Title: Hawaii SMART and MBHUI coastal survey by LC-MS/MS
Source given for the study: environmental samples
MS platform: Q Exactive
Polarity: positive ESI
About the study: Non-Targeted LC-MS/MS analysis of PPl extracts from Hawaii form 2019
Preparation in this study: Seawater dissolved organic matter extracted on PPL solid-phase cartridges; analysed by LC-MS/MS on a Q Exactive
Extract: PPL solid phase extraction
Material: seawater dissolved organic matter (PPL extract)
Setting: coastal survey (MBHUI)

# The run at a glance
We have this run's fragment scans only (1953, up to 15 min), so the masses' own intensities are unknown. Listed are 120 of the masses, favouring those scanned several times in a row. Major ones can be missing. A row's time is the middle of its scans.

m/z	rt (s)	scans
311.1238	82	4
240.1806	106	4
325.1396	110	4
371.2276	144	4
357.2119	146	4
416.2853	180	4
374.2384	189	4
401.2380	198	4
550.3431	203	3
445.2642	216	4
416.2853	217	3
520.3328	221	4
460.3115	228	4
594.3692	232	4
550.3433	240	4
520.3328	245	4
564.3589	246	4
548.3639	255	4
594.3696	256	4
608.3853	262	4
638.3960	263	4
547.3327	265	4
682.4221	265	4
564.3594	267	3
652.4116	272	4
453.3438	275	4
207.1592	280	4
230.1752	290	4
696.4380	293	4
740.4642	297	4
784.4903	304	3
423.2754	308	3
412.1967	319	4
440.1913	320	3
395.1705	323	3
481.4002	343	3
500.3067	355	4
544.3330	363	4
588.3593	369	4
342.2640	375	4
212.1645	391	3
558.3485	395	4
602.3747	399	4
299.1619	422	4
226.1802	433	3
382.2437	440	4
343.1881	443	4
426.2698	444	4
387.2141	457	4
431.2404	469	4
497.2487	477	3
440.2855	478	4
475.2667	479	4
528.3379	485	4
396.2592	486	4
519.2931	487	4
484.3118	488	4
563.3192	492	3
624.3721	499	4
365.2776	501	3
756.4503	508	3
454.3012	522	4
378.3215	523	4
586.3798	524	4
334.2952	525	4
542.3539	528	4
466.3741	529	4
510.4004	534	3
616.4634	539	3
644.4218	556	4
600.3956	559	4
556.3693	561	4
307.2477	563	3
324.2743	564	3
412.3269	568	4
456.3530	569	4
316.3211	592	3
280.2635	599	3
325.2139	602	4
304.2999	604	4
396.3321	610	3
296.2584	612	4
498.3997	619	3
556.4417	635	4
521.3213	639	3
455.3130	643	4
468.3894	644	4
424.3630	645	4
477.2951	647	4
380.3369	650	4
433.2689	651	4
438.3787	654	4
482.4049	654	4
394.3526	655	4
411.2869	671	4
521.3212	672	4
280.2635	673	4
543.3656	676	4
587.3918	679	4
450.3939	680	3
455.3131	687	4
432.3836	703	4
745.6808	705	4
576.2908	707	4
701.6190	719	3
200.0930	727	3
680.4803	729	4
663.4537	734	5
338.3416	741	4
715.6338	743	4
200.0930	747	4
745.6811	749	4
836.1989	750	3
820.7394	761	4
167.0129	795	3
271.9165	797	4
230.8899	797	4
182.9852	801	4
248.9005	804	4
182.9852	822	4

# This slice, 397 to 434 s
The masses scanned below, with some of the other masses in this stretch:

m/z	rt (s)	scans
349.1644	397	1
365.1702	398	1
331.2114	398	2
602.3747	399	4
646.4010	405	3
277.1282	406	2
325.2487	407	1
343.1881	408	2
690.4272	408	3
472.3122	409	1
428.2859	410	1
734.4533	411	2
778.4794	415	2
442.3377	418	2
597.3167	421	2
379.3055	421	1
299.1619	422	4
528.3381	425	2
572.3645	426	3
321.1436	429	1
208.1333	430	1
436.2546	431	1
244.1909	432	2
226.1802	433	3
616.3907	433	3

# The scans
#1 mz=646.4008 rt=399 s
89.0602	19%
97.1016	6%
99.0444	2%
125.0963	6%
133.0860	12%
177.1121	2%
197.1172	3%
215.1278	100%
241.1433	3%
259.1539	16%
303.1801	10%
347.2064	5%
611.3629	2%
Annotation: Likely formula C29H56O14 ([M+NH4]+, ion C29H60NO14+).
Structure candidates for C29H56O14 [M+NH4]+, most likely first:
  O=C(O)CCCCCCCC(=O)OCCOCCOCCOCCOCCOCCOCCOCCOCCOCCO (in silico) 16%
  other 84%
Annotated peaks:
  89.0602 C4H9O2+
  97.1016 C7H13+
  125.0963 C8H13O+
  215.1278 C11H19O4+
  259.1539 C13H23O5+
  347.2064 C17H31O7+

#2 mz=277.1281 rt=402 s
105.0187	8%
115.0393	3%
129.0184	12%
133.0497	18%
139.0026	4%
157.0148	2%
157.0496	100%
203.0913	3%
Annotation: Putatively Triethyl citrate (C12H20O7, [M+H]+): C(C)OC(=O)CC(O)(CC(=O)OCC)C(=O)OCC.
Annotated peaks:
  105.0187 C3H5O4+
  115.0393 C5H7O3+
  129.0184 C5H5O4+
  133.0497 C5H9O4+
  157.0496 C7H9O4+
  203.0913 C9H15O5+ (loss of C3H6O2)

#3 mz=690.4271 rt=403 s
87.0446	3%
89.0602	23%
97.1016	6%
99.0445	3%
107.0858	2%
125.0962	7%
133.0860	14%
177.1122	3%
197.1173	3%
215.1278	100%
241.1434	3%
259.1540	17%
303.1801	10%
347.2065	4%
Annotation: Likely formula C31H60O15 ([M+NH4]+, ion C31H64NO15+).
Structure candidates for C31H60O15 [M+NH4]+, most likely first:
  O=C(O)CCCCCCCC(=O)OCCOCCOCCOCCOCCOCCOCCOCCOCCOCCOCCO (in silico) 20%
  other 80%
Annotated peaks:
  89.0602 C4H9O2+
  97.1016 C7H13+
  125.0962 C8H13O+
  215.1278 C11H19O4+
  259.1540 C13H23O5+
  347.2065 C17H31O7+

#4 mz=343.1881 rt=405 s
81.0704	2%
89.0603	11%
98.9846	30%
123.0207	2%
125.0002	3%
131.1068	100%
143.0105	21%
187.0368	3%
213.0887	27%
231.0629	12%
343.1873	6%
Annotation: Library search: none. Ranked ion formulas (unconfirmed): C14H32O7P+ 0.69; C19H28NaO4+ 0.29. If right, neutral C14H31O7P, [M+H]+. If C14H32O7P+: assigned product ions: 231.0629 C6H16O7P+, 213.0887 C7H18O5P+, 143.0105 C2H8O5P+, 131.1068 C7H15O2+, 98.9846 H4O4P+, 89.0603 C4H9O2+.

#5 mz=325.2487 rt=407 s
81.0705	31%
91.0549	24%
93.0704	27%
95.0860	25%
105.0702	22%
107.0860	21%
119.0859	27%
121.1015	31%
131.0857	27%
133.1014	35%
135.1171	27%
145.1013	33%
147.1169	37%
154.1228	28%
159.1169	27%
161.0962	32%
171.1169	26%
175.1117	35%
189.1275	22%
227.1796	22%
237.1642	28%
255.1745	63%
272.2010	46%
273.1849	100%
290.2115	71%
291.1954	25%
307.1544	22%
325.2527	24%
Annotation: Best ion formula, uncertain: C18H33N2O3+. This scan alone may not settle the call.
Annotated peaks:
  81.0705 C6H9+
  91.0549 C7H7+
  93.0704 C7H9+
  95.0860 C7H11+
  105.0702 C8H9+
  107.0860 C8H11+
  119.0859 C9H11+
  121.1015 C9H13+
  131.0857 C10H11+
  135.1171 C10H15+
  145.1013 C11H13+
  147.1169 C11H15+
  154.1228 C9H16NO+
  159.1169 C12H15+
  161.0962 C11H13O+
  171.1169 C13H15+
  175.1117 C12H15O+
  227.1796 C17H23+
  272.2010 C18H26NO+ (loss of 2 H2O + NH3)
  290.2115 C18H28NO2+ (loss of H2O + NH3)
  325.2527 C18H33N2O3+ precursor

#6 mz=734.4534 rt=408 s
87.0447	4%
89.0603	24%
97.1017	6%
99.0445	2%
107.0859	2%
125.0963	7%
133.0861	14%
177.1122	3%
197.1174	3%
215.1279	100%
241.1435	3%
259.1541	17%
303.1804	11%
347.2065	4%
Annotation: Likely formula C33H64O16 ([M+NH4]+, ion C33H68NO16+).
Annotated peaks:
  89.0603 C4H9O2+
  97.1017 C7H13+
  125.0963 C8H13O+
  215.1279 C11H19O4+
  259.1541 C13H23O5+
  303.1804 C15H27O6+
  347.2065 C17H31O7+

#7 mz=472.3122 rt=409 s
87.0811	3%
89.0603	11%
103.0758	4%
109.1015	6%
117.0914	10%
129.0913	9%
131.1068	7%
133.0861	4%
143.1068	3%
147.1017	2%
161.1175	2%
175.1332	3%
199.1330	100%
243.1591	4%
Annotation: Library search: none. Ranked ion formulas (unconfirmed): C21H46NO10+ 0.46. Low-mass fragments fit 131.1068 C7H15O2+, 129.0913 C7H13O2+, 117.0914 C6H13O2+, 109.1015 C8H13+, 89.0603 C4H9O2+.

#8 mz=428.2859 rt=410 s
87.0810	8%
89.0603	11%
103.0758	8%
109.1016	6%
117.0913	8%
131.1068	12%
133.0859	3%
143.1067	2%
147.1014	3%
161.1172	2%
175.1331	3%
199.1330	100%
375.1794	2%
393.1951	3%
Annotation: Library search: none. Ranked ion formulas (unconfirmed): C19H42NO9+ 0.48. Low-mass fragments fit 131.1068 C7H15O2+, 117.0913 C6H13O2+, 109.1016 C8H13+, 103.0758 C5H11O2+, 89.0603 C4H9O2+, 87.0810 C5H11O+.

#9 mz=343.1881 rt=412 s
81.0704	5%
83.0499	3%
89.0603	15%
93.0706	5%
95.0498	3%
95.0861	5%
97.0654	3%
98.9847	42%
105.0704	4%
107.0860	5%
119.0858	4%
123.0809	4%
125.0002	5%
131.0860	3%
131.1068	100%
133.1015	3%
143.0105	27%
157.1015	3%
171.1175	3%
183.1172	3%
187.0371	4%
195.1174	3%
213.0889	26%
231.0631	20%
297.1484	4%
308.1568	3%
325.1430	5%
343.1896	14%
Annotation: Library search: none. Ranked ion formulas (unconfirmed): C14H32O7P+ 0.22; C19H28NaO4+ 0.19. Low-mass fragments fit 131.1068 C7H15O2+, 89.0603 C4H9O2+.

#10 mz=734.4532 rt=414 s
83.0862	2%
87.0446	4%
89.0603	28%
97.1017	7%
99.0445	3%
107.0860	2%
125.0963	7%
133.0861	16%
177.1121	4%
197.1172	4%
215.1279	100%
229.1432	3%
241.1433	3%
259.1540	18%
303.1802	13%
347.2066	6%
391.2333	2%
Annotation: Likely formula C33H64O16 ([M+NH4]+, ion C33H68NO16+).
Annotated peaks:
  89.0603 C4H9O2+
  97.1017 C7H13+
  125.0963 C8H13O+
  215.1279 C11H19O4+
  259.1540 C13H23O5+
  303.1802 C15H27O6+
  347.2066 C17H31O7+

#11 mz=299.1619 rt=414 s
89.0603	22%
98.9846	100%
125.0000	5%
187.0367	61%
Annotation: Best ion formula, uncertain: C17H24NaO3+. Possibly formed in the source.
Annotated peaks:
  187.0367 C9H8NaO3+

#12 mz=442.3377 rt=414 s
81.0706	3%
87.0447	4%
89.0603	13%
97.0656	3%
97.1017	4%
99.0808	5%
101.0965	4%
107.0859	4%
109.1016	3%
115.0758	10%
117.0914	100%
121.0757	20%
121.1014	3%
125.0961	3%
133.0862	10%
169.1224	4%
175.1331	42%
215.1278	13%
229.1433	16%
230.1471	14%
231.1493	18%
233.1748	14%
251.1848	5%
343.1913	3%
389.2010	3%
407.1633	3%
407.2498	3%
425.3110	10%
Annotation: [M+NH4]+ of C21H44O8; best candidate, uncertain: PPG (7), CC(O)COC(C)COC(C)COC(C)COC(C)COC(C)COC(C)CO. Class: Organooxygen compounds.
Structure candidates for C21H44O8 [M+NH4]+, most likely first:
  PPG (7), CC(O)COC(C)COC(C)COC(C)COC(C)COC(C)COC(C)CO 70%
  CC(O)COCC(C)OCC(C)OCC(C)OCC(C)OCC(C)OCC(C)O 4%
  other 26%
Annotated peaks:
  89.0603 C4H9O2+
  99.0808 C6H11O+
  101.0965 C6H13O+
  115.0758 C6H11O2+
  117.0914 C6H13O2+
  175.1331 C9H19O3+
  215.1278 C11H19O4+
  229.1433 C12H21O4+
  233.1748 C12H25O4+
  425.3110 C21H45O8+ (loss of NH3)

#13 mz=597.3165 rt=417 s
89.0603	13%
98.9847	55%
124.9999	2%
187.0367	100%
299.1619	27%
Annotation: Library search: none. Ranked ion formulas (unconfirmed): C29H51NaO9P+ 0.24. Low-mass fragments fit 89.0603 C4H9O2+.

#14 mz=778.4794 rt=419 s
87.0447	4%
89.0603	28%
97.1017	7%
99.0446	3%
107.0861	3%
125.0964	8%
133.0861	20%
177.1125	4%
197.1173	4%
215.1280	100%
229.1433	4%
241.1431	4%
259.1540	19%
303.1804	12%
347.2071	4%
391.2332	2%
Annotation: Likely formula C35H68O17 ([M+NH4]+, ion C35H72NO17+).
Structure candidates for C35H68O17 [M+NH4]+, most likely first:
  O=C(O)CCCCCCCC(=O)OCCOCCOCCOCCOCCOCCOCCOCCOCCOCCOCCOCCOCCO (in silico) 22%
  other 78%
Annotated peaks:
  87.0447 C4H7O2+
  89.0603 C4H9O2+
  97.1017 C7H13+
  125.0964 C8H13O+
  215.1280 C11H19O4+
  259.1540 C13H23O5+
  303.1804 C15H27O6+
  347.2071 C17H31O7+

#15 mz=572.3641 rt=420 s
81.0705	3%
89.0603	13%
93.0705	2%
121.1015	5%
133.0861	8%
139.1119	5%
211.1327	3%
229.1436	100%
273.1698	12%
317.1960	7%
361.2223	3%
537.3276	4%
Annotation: [M+NH4]+ of C26H50O12; best candidate, uncertain: O=C(CCCCCCCCC(=O)OCCOCCOCCOCCO)OCCOCCOCCOCCO.
Structure candidates for C26H50O12 [M+NH4]+, most likely first:
  O=C(CCCCCCCCC(=O)OCCOCCOCCOCCO)OCCOCCOCCOCCO 67%
  other 33%
Annotated peaks:
  89.0603 C4H9O2+
  121.1015 C9H13+
  139.1119 C9H15O+
  229.1436 C12H21O4+
  273.1698 C14H25O5+

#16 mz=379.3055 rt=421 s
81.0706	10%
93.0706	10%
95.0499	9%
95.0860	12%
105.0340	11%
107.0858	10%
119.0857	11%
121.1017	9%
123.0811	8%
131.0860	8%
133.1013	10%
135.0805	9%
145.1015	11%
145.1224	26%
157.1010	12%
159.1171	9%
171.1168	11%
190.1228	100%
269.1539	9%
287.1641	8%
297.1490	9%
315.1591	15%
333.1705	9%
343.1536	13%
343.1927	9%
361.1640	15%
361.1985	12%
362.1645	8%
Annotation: Best ion formula, uncertain: C20H43O6+. This spectrum alone may not be enough to confirm it.

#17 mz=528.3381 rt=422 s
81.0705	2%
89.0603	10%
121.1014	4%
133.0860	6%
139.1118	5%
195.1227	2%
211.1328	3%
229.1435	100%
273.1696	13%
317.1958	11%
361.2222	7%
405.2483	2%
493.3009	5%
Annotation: Likely formula C24H46O11 ([M+NH4]+, ion C24H50NO11+).
Annotated peaks:
  89.0603 C4H9O2+
  121.1014 C9H13+
  139.1118 C9H15O+
  229.1435 C12H21O4+
  273.1696 C14H25O5+
  493.3009 C24H45O10+ (loss of H2O + NH3)

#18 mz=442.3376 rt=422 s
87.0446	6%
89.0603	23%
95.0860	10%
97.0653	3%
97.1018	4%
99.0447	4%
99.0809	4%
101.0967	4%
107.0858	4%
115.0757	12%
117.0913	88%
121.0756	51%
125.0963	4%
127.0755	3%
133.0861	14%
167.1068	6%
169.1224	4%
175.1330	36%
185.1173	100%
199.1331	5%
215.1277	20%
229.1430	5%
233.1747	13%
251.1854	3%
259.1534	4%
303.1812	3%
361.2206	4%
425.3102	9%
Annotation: [M+NH4]+ of C21H44O8; a weak lead is PPG (7), CC(O)COC(C)COC(C)COC(C)COC(C)COC(C)COC(C)CO or something close to it.
Structure candidates for C21H44O8 [M+NH4]+, most likely first:
  PPG (7), CC(O)COC(C)COC(C)COC(C)COC(C)COC(C)COC(C)CO 43%
  CC(O)COCC(C)OCC(C)OCC(C)OCC(C)OCC(C)OCC(C)O 4%
  other 53%
Annotated peaks:
  87.0446 C4H7O2+
  89.0603 C4H9O2+
  95.0860 C7H11+
  97.1018 C7H13+
  99.0809 C6H11O+
  115.0757 C6H11O2+
  117.0913 C6H13O2+
  167.1068 C10H15O2+
  175.1330 C9H19O3+
  185.1173 C10H17O3+
  199.1331 C11H19O3+
  215.1277 C11H19O4+
  233.1747 C12H25O4+

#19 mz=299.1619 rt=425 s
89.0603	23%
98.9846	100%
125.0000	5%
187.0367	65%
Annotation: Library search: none. Ranked ion formulas (unconfirmed): C12H28O6P+ 0.45. Low-mass fragments fit 89.0603 C4H9O2+. Often a marker: 89.0603 (polyethylene glycol unit); isomers are possible.

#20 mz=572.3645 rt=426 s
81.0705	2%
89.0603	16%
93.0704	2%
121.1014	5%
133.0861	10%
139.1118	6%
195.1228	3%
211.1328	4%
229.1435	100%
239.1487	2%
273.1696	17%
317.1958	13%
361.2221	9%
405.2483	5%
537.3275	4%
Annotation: [M+NH4]+ of C26H50O12; best candidate, uncertain: O=C(CCCCCCCCC(=O)OCCOCCOCCOCCO)OCCOCCOCCOCCO.
Structure candidates for C26H50O12 [M+NH4]+, most likely first:
  O=C(CCCCCCCCC(=O)OCCOCCOCCOCCO)OCCOCCOCCOCCO 67%
  other 33%
Annotated peaks:
  89.0603 C4H9O2+
  121.1014 C9H13+
  139.1118 C9H15O+
  229.1435 C12H21O4+
  273.1696 C14H25O5+

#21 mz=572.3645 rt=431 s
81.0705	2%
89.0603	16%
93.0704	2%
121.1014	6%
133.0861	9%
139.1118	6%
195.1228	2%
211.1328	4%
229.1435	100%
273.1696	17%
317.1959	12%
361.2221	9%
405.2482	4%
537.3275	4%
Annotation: [M+NH4]+ of C26H50O12; best candidate, uncertain: O=C(CCCCCCCCC(=O)OCCOCCOCCOCCO)OCCOCCOCCOCCO.
Structure candidates for C26H50O12 [M+NH4]+, most likely first:
  O=C(CCCCCCCCC(=O)OCCOCCOCCOCCO)OCCOCCOCCOCCO 67%
  other 33%
Annotated peaks:
  89.0603 C4H9O2+
  121.1014 C9H13+
  139.1118 C9H15O+
  229.1435 C12H21O4+
  273.1696 C14H25O5+

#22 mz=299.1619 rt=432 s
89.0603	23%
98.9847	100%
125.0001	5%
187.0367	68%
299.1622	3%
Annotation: Best ion formula, uncertain: C17H24NaO3+. This ion alone may not settle the call.
Annotated peaks:
  187.0367 C9H8NaO3+
  299.1622 C17H24NaO3+ precursor

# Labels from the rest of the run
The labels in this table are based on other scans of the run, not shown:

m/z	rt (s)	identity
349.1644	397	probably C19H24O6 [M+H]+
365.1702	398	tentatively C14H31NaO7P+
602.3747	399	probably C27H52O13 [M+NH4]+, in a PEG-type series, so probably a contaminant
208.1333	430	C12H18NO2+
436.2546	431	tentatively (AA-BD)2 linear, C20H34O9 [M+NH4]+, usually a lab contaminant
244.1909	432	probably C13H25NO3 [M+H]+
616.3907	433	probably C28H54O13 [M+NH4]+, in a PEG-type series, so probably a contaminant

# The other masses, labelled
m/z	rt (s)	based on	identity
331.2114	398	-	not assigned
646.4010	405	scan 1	probably C29H56O14 [M+NH4]+, in a PEG-type series, so probably a contaminant
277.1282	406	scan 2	putatively Triethyl citrate, C12H20O7 [M+H]+, usually a lab contaminant
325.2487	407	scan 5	tentatively C18H33N2O3+
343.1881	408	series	probably a PEG-type polymer or detergent, one of a series 44.026 Da apart in neutral mass
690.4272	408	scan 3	probably C31H60O15 [M+NH4]+, in a PEG-type series, so probably a contaminant
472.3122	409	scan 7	not assigned
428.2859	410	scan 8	not assigned
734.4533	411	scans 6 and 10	probably C33H64O16 [M+NH4]+, in a PEG-type series, so probably a contaminant
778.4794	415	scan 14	probably C35H68O17 [M+NH4]+, in a PEG-type series, so probably a contaminant
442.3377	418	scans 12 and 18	tentatively PPG (7), C21H44O8 [M+NH4]+, usually a lab contaminant
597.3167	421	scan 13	not assigned
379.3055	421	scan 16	tentatively C20H43O6+
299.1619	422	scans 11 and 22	tentatively C17H24NaO3+, in a PEG-type series, so probably a contaminant
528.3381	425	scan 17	probably C24H46O11 [M+NH4]+, in a PEG-type series, so probably a contaminant
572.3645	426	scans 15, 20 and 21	tentatively O=C(CCCCCCCCC(=O)OCCOCCOCCOCCO)OCCOCCOCCOCCO, C26H50O12 [M+NH4]+, usually a lab contaminant
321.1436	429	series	probably a PEG-type polymer or detergent, one of a series 44.026 Da apart in neutral mass
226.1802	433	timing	probably [M+H-H2O]+ of the molecule that gives 244.1909 (C13H25NO3)

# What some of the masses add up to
- At 432 s, 2 masses probably come from one molecule, C13H25NO3: 244.1909 [M+H]+ and 226.1802 [M+H-H2O]+.